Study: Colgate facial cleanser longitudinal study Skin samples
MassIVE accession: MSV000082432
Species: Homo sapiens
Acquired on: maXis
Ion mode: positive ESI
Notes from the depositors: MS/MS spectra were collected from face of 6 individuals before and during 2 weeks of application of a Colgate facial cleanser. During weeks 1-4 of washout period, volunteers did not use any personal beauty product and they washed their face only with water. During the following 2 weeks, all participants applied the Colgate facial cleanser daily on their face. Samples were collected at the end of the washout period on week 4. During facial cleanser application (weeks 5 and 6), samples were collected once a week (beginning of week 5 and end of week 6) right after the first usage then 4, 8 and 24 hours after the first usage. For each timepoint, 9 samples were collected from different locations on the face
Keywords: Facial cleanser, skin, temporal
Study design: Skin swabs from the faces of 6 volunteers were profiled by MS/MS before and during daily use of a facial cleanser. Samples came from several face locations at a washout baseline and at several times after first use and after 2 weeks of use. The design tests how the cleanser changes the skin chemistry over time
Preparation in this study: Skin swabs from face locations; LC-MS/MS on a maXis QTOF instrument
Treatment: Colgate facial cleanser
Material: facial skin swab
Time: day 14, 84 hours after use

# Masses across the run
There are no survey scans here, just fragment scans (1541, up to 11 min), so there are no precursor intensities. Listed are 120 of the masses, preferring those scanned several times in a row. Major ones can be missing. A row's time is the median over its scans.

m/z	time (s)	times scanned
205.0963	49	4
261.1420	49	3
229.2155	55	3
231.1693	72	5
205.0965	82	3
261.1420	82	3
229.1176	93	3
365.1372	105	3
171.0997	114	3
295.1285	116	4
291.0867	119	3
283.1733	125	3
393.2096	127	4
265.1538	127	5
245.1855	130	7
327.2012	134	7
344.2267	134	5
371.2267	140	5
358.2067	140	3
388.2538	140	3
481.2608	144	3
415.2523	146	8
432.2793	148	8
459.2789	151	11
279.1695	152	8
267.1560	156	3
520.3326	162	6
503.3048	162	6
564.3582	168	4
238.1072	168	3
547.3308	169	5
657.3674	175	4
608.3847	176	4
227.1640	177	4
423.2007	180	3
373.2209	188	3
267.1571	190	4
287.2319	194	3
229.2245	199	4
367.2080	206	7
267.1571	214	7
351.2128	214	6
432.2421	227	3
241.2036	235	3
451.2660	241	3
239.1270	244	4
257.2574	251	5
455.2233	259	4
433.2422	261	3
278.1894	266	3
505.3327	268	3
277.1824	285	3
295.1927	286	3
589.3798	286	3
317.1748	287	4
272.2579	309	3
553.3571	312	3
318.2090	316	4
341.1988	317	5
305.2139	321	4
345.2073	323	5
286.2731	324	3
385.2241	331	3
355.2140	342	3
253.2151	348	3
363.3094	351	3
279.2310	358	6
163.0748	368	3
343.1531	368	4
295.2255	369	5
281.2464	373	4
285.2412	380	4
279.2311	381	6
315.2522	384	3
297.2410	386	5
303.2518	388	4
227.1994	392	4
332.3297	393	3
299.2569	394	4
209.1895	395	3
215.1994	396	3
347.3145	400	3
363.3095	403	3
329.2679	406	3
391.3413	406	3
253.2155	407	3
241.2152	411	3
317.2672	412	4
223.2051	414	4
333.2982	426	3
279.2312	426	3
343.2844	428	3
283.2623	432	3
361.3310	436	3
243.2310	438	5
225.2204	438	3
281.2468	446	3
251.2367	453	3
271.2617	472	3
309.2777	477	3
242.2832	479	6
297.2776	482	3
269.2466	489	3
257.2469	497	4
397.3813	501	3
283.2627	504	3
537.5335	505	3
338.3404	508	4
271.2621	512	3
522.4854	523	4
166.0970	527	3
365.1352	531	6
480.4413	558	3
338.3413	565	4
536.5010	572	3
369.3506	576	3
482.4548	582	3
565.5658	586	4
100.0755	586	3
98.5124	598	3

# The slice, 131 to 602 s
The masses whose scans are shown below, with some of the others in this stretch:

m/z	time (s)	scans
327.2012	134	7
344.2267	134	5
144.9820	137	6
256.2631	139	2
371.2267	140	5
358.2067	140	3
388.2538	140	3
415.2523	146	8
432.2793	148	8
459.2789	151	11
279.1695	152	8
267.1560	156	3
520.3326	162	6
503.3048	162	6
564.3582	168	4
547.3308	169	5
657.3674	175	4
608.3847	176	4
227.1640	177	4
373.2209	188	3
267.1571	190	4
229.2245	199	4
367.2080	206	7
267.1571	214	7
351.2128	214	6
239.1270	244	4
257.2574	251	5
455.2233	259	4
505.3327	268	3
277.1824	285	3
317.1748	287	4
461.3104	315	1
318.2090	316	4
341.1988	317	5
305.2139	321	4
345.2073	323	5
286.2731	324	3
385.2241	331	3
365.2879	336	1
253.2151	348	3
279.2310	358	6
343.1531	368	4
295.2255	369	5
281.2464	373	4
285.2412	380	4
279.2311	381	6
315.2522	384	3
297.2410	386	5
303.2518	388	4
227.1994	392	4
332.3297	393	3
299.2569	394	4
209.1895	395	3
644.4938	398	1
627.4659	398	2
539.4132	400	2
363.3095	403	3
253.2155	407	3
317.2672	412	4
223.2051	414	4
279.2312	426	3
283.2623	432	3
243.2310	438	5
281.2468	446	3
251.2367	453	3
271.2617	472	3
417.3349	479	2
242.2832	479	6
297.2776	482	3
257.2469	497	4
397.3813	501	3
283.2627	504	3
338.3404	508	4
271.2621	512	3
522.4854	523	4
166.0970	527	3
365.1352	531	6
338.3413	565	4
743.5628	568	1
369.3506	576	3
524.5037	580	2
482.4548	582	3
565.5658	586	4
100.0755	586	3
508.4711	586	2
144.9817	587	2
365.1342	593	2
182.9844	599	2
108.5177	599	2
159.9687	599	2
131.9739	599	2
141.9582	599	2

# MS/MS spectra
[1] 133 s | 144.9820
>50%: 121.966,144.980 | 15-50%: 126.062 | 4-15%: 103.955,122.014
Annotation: Likely inorganic or metal-containing ion. Estimated probability 0.80.

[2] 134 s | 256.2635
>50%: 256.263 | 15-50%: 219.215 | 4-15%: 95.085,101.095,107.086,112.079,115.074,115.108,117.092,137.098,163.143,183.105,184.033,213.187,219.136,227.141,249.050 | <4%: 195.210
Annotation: Tentative composition C16H34NO+. Another ion of the same compound would help confirm this.

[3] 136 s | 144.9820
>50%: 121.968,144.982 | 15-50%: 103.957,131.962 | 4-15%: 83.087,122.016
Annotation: Reads as iron adduct ion (FeC3H7NO2+). Estimated probability 0.95.

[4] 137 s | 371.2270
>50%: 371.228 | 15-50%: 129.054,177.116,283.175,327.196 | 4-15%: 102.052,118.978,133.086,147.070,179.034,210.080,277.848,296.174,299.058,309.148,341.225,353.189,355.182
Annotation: Tentative composition C16H35O9+.

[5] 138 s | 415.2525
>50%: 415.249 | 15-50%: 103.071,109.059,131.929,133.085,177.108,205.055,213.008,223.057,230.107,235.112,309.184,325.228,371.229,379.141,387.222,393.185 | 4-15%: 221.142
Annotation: The ion is C18H39O10+. This scan alone may not settle the call. Some main peaks are unassigned, so the spectrum may be mixed.

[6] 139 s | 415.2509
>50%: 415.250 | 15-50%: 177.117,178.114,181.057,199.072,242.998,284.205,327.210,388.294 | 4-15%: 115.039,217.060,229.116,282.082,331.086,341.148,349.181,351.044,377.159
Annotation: The ion is C18H39O10+. This scan alone may not settle the call. Some main peaks are unassigned, so the spectrum may be mixed.

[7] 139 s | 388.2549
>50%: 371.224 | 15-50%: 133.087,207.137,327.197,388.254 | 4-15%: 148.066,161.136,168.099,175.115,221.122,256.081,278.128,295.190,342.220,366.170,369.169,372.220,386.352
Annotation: Likely Octaethylene glycol, OCCOCCOCCOCCOCCOCCOCCOCCO (C16H34O9, [M+NH4]+). Estimated probability 0.83. Likely class: Organooxygen compounds. This scan alone may not settle the call.
Peak assignments:
133.087: C6H13O3+
207.137: C13H19O2+
371.224: C16H35O9+ (NH3 lost)
372.220: C15H34NO9+ (CH4 lost)
388.254: C16H38NO9+ (precursor)
Ranked candidates for C16H34O9 [M+NH4]+:
Octaethylene glycol, OCCOCCOCCOCCOCCOCCOCCOCCO, p=83%
other, p=17%

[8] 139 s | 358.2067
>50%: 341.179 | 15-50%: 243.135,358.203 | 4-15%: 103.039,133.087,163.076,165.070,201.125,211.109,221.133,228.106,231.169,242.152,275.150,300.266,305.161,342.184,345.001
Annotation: The ion is C15H28N5O5+. This scan alone may not settle the call. Estimated probability 0.93.
Peak assignments:
103.039: C4H7O3+
163.076: C10H11O2+
211.109: C10H15N2O3+
231.169: C11H23N2O3+
243.135: C11H19N2O4+
275.150: C14H19N4O2+
305.161: C15H21N4O3+ (2 H2O + NH3 lost)
341.179: C15H25N4O5+ (NH3 lost)

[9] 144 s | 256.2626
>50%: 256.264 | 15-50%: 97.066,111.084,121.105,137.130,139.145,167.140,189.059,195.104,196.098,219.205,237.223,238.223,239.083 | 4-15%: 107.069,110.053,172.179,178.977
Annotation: Not annotated.

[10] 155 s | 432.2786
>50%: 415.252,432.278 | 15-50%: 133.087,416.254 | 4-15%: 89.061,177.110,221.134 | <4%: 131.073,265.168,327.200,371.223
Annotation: Likely Nonaethylene glycol, OCCOCCOCCOCCOCCOCCOCCOCCOCCO (C18H38O10, [M+NH4]+). Estimated probability 0.87. Likely class: Organooxygen compounds.
Peak assignments:
89.061: C4H9O2+
177.110: C8H17O4+
415.252: C18H39O10+ (NH3 lost)
432.278: C18H42NO10+ (precursor)
Ranked candidates for C18H38O10 [M+NH4]+:
Nonaethylene glycol, OCCOCCOCCOCCOCCOCCOCCOCCOCCO, p=87%
other, p=13%

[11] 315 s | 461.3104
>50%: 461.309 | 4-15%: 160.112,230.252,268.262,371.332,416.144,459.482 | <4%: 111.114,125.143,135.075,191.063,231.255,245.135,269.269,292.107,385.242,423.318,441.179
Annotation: Tentative composition C24H45O8+. Another ion of the same compound would help confirm this.

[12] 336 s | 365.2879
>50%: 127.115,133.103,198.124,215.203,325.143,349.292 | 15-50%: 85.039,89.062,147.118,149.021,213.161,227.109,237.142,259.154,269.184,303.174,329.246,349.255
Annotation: By mass alone: 85.039 C3H5N2O+.

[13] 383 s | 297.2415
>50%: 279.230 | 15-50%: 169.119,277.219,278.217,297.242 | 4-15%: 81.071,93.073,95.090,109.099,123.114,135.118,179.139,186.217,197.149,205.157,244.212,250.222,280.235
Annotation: The ion is C18H33O3+. Estimated probability 0.99.
Peak assignments:
81.071: C6H9+
135.118: C10H15+
279.230: C18H31O2+ (H2O lost)
297.242: C18H33O3+ (precursor)

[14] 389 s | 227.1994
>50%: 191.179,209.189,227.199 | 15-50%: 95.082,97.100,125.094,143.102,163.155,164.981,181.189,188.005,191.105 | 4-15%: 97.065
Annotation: Ion C14H27O2+, likely [M+H]+ of C14H26O2; structure open. Estimated probability 0.97. Likely class: Lactones.
Peak assignments:
97.065: C6H9O+
97.100: C7H13+
191.179: C14H23+ (2 H2O lost)
209.189: C14H25O+ (H2O lost)
227.199: C14H27O2+ (precursor)
Ranked candidates for C14H26O2 [M+H]+:
delta-Tetradecalactone, CCCCCCCCCC1CCCC(=O)O1, p=38%
gamma-Tetradecalactone, CCCCCCCCCCC1CCC(=O)O1, p=10%
11-butyl-oxacycloundecan-2-one, CCCCC1CCCCCCCCC(=O)O1, p=8%
5-(5-methylnonyl)oxolan-2-one, CCCCC(C)CCCCC1CCC(=O)O1, p=7%
other, p=37%

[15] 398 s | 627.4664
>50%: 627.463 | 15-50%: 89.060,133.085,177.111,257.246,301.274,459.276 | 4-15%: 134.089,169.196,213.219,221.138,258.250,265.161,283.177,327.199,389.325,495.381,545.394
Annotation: Ion C32H67O11+, likely [M+H]+ of C32H66O11; structure open. Estimated probability 0.95. Likely class: Organooxygen compounds.
Peak assignments:
89.060: C4H9O2+
133.085: C6H13O3+
169.196: C12H25+
177.111: C8H17O4+
221.138: C10H21O5+
257.246: C16H33O2+
283.177: C12H27O7+
301.274: C18H37O3+
327.199: C14H31O8+
389.325: C22H45O5+
459.276: C20H43O11+
627.463: C32H67O11+ (precursor)
Ranked candidates for C32H66O11 [M+H]+:
CCCCCCCCCCCCOCCOCCOCCOCCOCCOCCOCCOCCOCCOCCO, p=46%
other, p=54%

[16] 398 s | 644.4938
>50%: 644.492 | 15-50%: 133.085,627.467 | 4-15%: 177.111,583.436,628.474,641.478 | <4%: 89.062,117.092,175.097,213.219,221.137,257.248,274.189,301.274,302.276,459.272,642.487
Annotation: Elutes with scan 15, and the two masses fit one molecule, C32H66O11, as [M+H]+ there and [M+NH4]+ here. [M+NH4]+ of C32H66O11; probably CCCCCCCCCCCCOCCOCCOCCOCCOCCOCCOCCOCCOCCOCCO or a near isomer. Estimated probability 0.71. Likely class: Organooxygen compounds.
Peak assignments:
117.092: C6H13O2+
133.085: C6H13O3+
175.097: C8H15O4+
177.111: C8H17O4+
213.219: C14H29O+
221.137: C10H21O5+
257.248: C16H33O2+
301.274: C18H37O3+
583.436: C30H63O10+ (C2H7NO lost)
627.467: C32H67O11+ (NH3 lost)

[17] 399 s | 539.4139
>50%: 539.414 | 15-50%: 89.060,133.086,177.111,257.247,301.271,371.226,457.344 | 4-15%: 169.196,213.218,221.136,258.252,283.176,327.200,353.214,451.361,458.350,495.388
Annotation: Ion C28H59O9+, likely [M+H]+ of C28H58O9; structure open. Estimated probability 0.97. Likely class: Organooxygen compounds.
Peak assignments:
89.060: C4H9O2+
133.086: C6H13O3+
169.196: C12H25+
177.111: C8H17O4+
221.136: C10H21O5+
257.247: C16H33O2+
283.176: C12H27O7+
301.271: C18H37O3+
327.200: C14H31O8+
353.214: C16H33O8+
371.226: C16H35O9+
451.361: C24H51O7+ (C4H8O2 lost)
495.388: C26H55O8+ (C2H4O lost)
539.414: C28H59O9+ (precursor)
Ranked candidates for C28H58O9 [M+H]+:
Octaethylene glycol monododecyl ether, CCCCCCCCCCCCOCCOCCOCCOCCOCCOCCOCCOCCO, p=50%
other, p=50%

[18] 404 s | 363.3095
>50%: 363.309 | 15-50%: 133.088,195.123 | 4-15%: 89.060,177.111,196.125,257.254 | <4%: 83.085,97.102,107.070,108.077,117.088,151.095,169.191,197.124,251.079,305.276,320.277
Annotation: The ion is C20H43O5+. Estimated probability 1.00. Likely class: Organooxygen compounds. Possibly formed in the source.
Peak assignments:
83.085: C6H11+
97.102: C7H13+
107.070: C4H11O3+
151.095: C6H15O4+
195.123: C8H19O5+
363.309: C20H43O5+ (precursor)

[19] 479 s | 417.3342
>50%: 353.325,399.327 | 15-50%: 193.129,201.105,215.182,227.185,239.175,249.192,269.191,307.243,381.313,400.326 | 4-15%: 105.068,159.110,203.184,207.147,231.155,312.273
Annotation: Tentative composition C27H45O3+. Some main peaks are unassigned, so the spectrum may be mixed.

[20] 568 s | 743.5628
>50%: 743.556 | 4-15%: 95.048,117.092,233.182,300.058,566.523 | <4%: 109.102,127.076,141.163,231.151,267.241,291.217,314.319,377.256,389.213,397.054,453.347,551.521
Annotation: By mass alone: 141.163 C10H21+, 127.076 C7H11O2+, 117.092 C6H13O2+, 109.102 C8H13+.

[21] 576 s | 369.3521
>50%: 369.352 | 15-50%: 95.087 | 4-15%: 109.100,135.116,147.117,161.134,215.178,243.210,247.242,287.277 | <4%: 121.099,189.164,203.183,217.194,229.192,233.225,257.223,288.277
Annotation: The ion is C27H45+.

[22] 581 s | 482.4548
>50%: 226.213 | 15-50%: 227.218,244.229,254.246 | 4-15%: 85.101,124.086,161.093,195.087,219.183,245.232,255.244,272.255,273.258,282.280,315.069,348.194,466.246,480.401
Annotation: The ion is C30H60NO3+. This scan alone may not settle the call. Some main peaks are unassigned, so the spectrum may be mixed.

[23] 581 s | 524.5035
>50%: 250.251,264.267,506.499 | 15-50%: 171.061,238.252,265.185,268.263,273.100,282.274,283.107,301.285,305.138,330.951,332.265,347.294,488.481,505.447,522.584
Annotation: The ion is C33H66NO3+. Some main peaks are unassigned, so the spectrum may be mixed.

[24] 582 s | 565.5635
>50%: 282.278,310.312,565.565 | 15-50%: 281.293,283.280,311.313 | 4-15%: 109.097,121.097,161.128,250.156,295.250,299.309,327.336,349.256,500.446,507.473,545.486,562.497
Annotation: [M+H]+ of C36H72N2O2; probably N-[2-(hexadecanoylamino)ethyl]octadecanamide, CCCCCCCCCCCCCCCCCC(=O)NCCNC(=O)CCCCCCCCCCCCCCC or a near isomer. Estimated probability 0.74. Likely class: Fatty Acyls. This scan alone may not settle the call.
Peak assignments:
121.097: C4H13N2O2+
161.128: C7H17N2O2+
281.293: C18H37N2+
282.278: C18H36NO+
310.312: C20H40NO+
327.336: C20H43N2O+
565.565: C36H73N2O2+ (precursor)

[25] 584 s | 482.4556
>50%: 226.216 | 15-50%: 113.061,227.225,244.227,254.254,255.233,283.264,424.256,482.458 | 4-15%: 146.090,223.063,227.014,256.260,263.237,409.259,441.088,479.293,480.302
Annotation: Ion C30H60NO3+, likely [M+H]+ of C30H59NO3; structure open. Estimated probability 0.89. Likely class: Fatty Acyls. This scan alone may not settle the call.
Peak assignments:
226.216: C14H28NO+
244.227: C14H30NO2+
255.233: C16H31O2+
263.237: C18H31O+
283.264: C18H35O2+
482.458: C30H60NO3+ (precursor)

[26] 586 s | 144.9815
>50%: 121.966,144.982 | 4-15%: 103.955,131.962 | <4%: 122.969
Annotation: Likely inorganic or metal-containing ion. Estimated probability 0.80.

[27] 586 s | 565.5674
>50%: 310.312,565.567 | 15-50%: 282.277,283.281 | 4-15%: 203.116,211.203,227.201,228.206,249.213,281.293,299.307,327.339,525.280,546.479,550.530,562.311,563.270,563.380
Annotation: Tentatively N-[2-(hexadecanoylamino)ethyl]octadecanamide, CCCCCCCCCCCCCCCCCC(=O)NCCNC(=O)CCCCCCCCCCCCCCC or a related isomer (C36H72N2O2, [M+H]+). This scan alone may not settle the call. Estimated probability 0.69.
Peak assignments:
227.201: C14H27O2+
281.293: C18H37N2+
282.277: C18H36NO+
299.307: C18H39N2O+
310.312: C20H40NO+
565.567: C36H73N2O2+ (precursor)

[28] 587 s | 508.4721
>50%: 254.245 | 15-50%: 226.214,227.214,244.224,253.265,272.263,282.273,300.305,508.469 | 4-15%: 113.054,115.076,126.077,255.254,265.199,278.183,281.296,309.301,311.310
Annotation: Tentative composition C32H62NO3+. This scan alone may not settle the call. Some main peaks are unassigned, so the spectrum may be mixed.

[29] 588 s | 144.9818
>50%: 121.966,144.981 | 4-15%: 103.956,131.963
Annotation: Reads as iron adduct ion (FeC3H7NO2+). Estimated probability 0.95.

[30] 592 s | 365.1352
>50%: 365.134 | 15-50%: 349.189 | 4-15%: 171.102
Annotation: Tentative composition C20H22NaO5+. Another ion of the same compound would help confirm this.

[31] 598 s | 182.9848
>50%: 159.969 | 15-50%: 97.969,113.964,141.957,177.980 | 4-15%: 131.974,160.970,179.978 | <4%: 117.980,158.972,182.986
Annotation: Likely inorganic or metal-containing ion. Estimated probability 0.80.

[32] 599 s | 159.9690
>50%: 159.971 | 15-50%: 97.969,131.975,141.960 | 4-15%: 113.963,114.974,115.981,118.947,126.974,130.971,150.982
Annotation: Likely inorganic or metal-containing ion. Estimated probability 0.80.

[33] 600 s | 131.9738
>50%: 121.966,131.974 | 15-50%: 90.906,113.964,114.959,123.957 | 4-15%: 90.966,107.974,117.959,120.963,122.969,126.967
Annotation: Reads as iron adduct ion (FeC2H6NO2+). This scan alone may not settle the call. Estimated probability 0.93.

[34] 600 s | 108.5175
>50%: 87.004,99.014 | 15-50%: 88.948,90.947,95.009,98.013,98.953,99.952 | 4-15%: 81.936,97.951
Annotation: Likely inorganic or metal-containing ion. This scan alone may not settle the call. Estimated probability 0.69.

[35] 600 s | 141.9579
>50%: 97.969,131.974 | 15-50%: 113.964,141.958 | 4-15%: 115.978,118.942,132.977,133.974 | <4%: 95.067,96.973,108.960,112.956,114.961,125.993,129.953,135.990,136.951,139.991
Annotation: Likely inorganic or metal-containing ion. Estimated probability 0.80.

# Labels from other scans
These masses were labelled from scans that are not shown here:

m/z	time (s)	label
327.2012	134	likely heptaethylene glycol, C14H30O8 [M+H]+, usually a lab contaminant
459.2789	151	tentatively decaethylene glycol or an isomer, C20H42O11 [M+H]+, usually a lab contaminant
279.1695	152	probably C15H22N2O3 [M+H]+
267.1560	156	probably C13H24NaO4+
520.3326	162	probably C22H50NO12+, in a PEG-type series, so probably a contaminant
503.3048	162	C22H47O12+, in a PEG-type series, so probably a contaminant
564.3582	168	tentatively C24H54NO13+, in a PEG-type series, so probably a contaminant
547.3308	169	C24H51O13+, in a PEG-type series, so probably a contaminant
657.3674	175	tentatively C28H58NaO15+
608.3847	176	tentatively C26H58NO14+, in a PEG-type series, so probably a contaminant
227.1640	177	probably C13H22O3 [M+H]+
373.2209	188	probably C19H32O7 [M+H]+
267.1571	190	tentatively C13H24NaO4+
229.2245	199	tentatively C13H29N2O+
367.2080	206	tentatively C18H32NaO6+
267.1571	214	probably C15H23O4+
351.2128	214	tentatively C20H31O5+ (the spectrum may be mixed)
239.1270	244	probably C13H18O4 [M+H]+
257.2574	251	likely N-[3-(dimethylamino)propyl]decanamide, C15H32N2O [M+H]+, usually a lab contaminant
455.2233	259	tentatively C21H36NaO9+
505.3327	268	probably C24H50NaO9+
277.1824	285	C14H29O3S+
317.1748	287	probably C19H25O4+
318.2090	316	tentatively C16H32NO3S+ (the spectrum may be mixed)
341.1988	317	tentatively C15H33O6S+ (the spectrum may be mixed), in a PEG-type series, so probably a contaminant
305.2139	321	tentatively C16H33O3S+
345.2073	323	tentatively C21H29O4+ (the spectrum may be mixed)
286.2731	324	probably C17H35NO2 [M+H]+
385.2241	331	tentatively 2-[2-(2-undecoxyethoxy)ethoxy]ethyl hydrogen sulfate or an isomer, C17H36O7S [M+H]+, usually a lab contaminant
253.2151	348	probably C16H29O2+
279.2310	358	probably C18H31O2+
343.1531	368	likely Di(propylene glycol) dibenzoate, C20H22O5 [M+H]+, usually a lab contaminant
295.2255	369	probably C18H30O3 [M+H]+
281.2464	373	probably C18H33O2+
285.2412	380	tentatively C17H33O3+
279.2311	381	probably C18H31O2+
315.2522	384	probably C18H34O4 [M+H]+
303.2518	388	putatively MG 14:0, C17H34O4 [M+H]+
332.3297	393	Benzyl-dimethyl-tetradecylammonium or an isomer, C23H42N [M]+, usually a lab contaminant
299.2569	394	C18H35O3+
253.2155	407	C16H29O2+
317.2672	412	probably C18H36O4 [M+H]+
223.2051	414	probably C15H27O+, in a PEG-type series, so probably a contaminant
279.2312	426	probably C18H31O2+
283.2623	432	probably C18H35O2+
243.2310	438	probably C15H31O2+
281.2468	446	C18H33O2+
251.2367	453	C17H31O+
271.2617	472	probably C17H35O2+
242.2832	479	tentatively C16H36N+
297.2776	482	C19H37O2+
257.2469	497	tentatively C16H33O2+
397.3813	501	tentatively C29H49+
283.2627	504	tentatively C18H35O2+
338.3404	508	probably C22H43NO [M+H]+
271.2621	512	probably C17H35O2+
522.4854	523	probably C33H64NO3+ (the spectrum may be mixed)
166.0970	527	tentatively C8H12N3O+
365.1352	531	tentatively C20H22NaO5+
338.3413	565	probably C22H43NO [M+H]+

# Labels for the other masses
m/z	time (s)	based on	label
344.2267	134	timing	probably [M+NH4]+ of the molecule that gives 327.2012 (likely heptaethylene glycol), usually a lab contaminant
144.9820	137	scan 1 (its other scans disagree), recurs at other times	probably an inorganic or metal-containing ion (perhaps background, or a peak's tail)
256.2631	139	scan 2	tentatively C16H34NO+
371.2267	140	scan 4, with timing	probably [M+H]+ of the molecule that gives 388.2538 (likely Octaethylene glycol), usually a lab contaminant
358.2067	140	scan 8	probably C15H28N5O5+
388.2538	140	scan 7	likely Octaethylene glycol, C16H34O9 [M+NH4]+, usually a lab contaminant
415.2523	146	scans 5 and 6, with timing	probably [M+H]+ of the molecule that gives 432.2793 (likely Nonaethylene glycol), usually a lab contaminant
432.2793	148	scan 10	likely Nonaethylene glycol, C18H38O10 [M+NH4]+, usually a lab contaminant
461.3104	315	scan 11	tentatively C24H45O8+
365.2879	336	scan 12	unassigned
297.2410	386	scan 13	C18H33O3+
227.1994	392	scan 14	probably C14H26O2 [M+H]+
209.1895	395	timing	probably [M+H-H2O]+ of the molecule that gives 227.1994 (C14H26O2)
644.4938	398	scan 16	likely CCCCCCCCCCCCOCCOCCOCCOCCOCCOCCOCCOCCOCCOCCO or an isomer, C32H66O11 [M+NH4]+, usually a lab contaminant
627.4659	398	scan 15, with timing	probably [M+H]+ of the molecule that gives 644.4938 (likely CCCCCCCCCCCCOCCOCCOCCOCCOCCOCCOCCOCCOCCOCCO or an isomer), usually a lab contaminant
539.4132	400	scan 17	probably C28H58O9 [M+H]+, in a PEG-type series, so probably a contaminant
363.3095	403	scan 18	C20H43O5+, in a PEG-type series, so probably a contaminant
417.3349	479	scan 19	tentatively C27H45O3+ (the spectrum may be mixed)
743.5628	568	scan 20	unassigned
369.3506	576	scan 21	probably C27H45+
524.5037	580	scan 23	probably C33H66NO3+ (the spectrum may be mixed)
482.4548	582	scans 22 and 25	probably C30H59NO3 [M+H]+
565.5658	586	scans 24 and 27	likely N-[2-(hexadecanoylamino)ethyl]octadecanamide or an isomer, C36H72N2O2 [M+H]+, usually a lab contaminant
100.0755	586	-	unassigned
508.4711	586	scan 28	tentatively C32H62NO3+ (the spectrum may be mixed)
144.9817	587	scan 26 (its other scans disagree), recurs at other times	probably an inorganic or metal-containing ion (perhaps background, or a peak's tail)
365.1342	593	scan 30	tentatively C20H22NaO5+
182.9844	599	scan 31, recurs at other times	probably an inorganic or metal-containing ion (perhaps background, or a peak's tail)
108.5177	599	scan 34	probably an inorganic or metal-containing ion
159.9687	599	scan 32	probably an inorganic or metal-containing ion
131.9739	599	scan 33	probably an iron adduct ion
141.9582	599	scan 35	probably an inorganic or metal-containing ion

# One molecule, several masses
- At 134 s, 2 masses probably come from one molecule, likely heptaethylene glycol (C14H30O8), usually a lab contaminant: 327.2012 [M+H]+ and 344.2267 [M+NH4]+.
- At 140 s, 2 masses probably come from one molecule, likely Octaethylene glycol (C16H34O9), usually a lab contaminant: 388.2538 [M+NH4]+ and 371.2267 [M+H]+.
- At 148 s, 2 masses probably come from one molecule, likely Nonaethylene glycol (C18H38O10), usually a lab contaminant: 432.2793 [M+NH4]+ and 415.2523 [M+H]+.
- At 392 s, 2 masses probably come from one molecule, C14H26O2: 227.1994 [M+H]+ and 209.1895 [M+H-H2O]+.
- At 398 s, 2 masses probably come from one molecule, likely CCCCCCCCCCCCOCCOCCOCCOCCOCCOCCOCCOCCOCCOCCO or an isomer (C32H66O11), usually a lab contaminant: 644.4938 [M+NH4]+ and 627.4659 [M+H]+.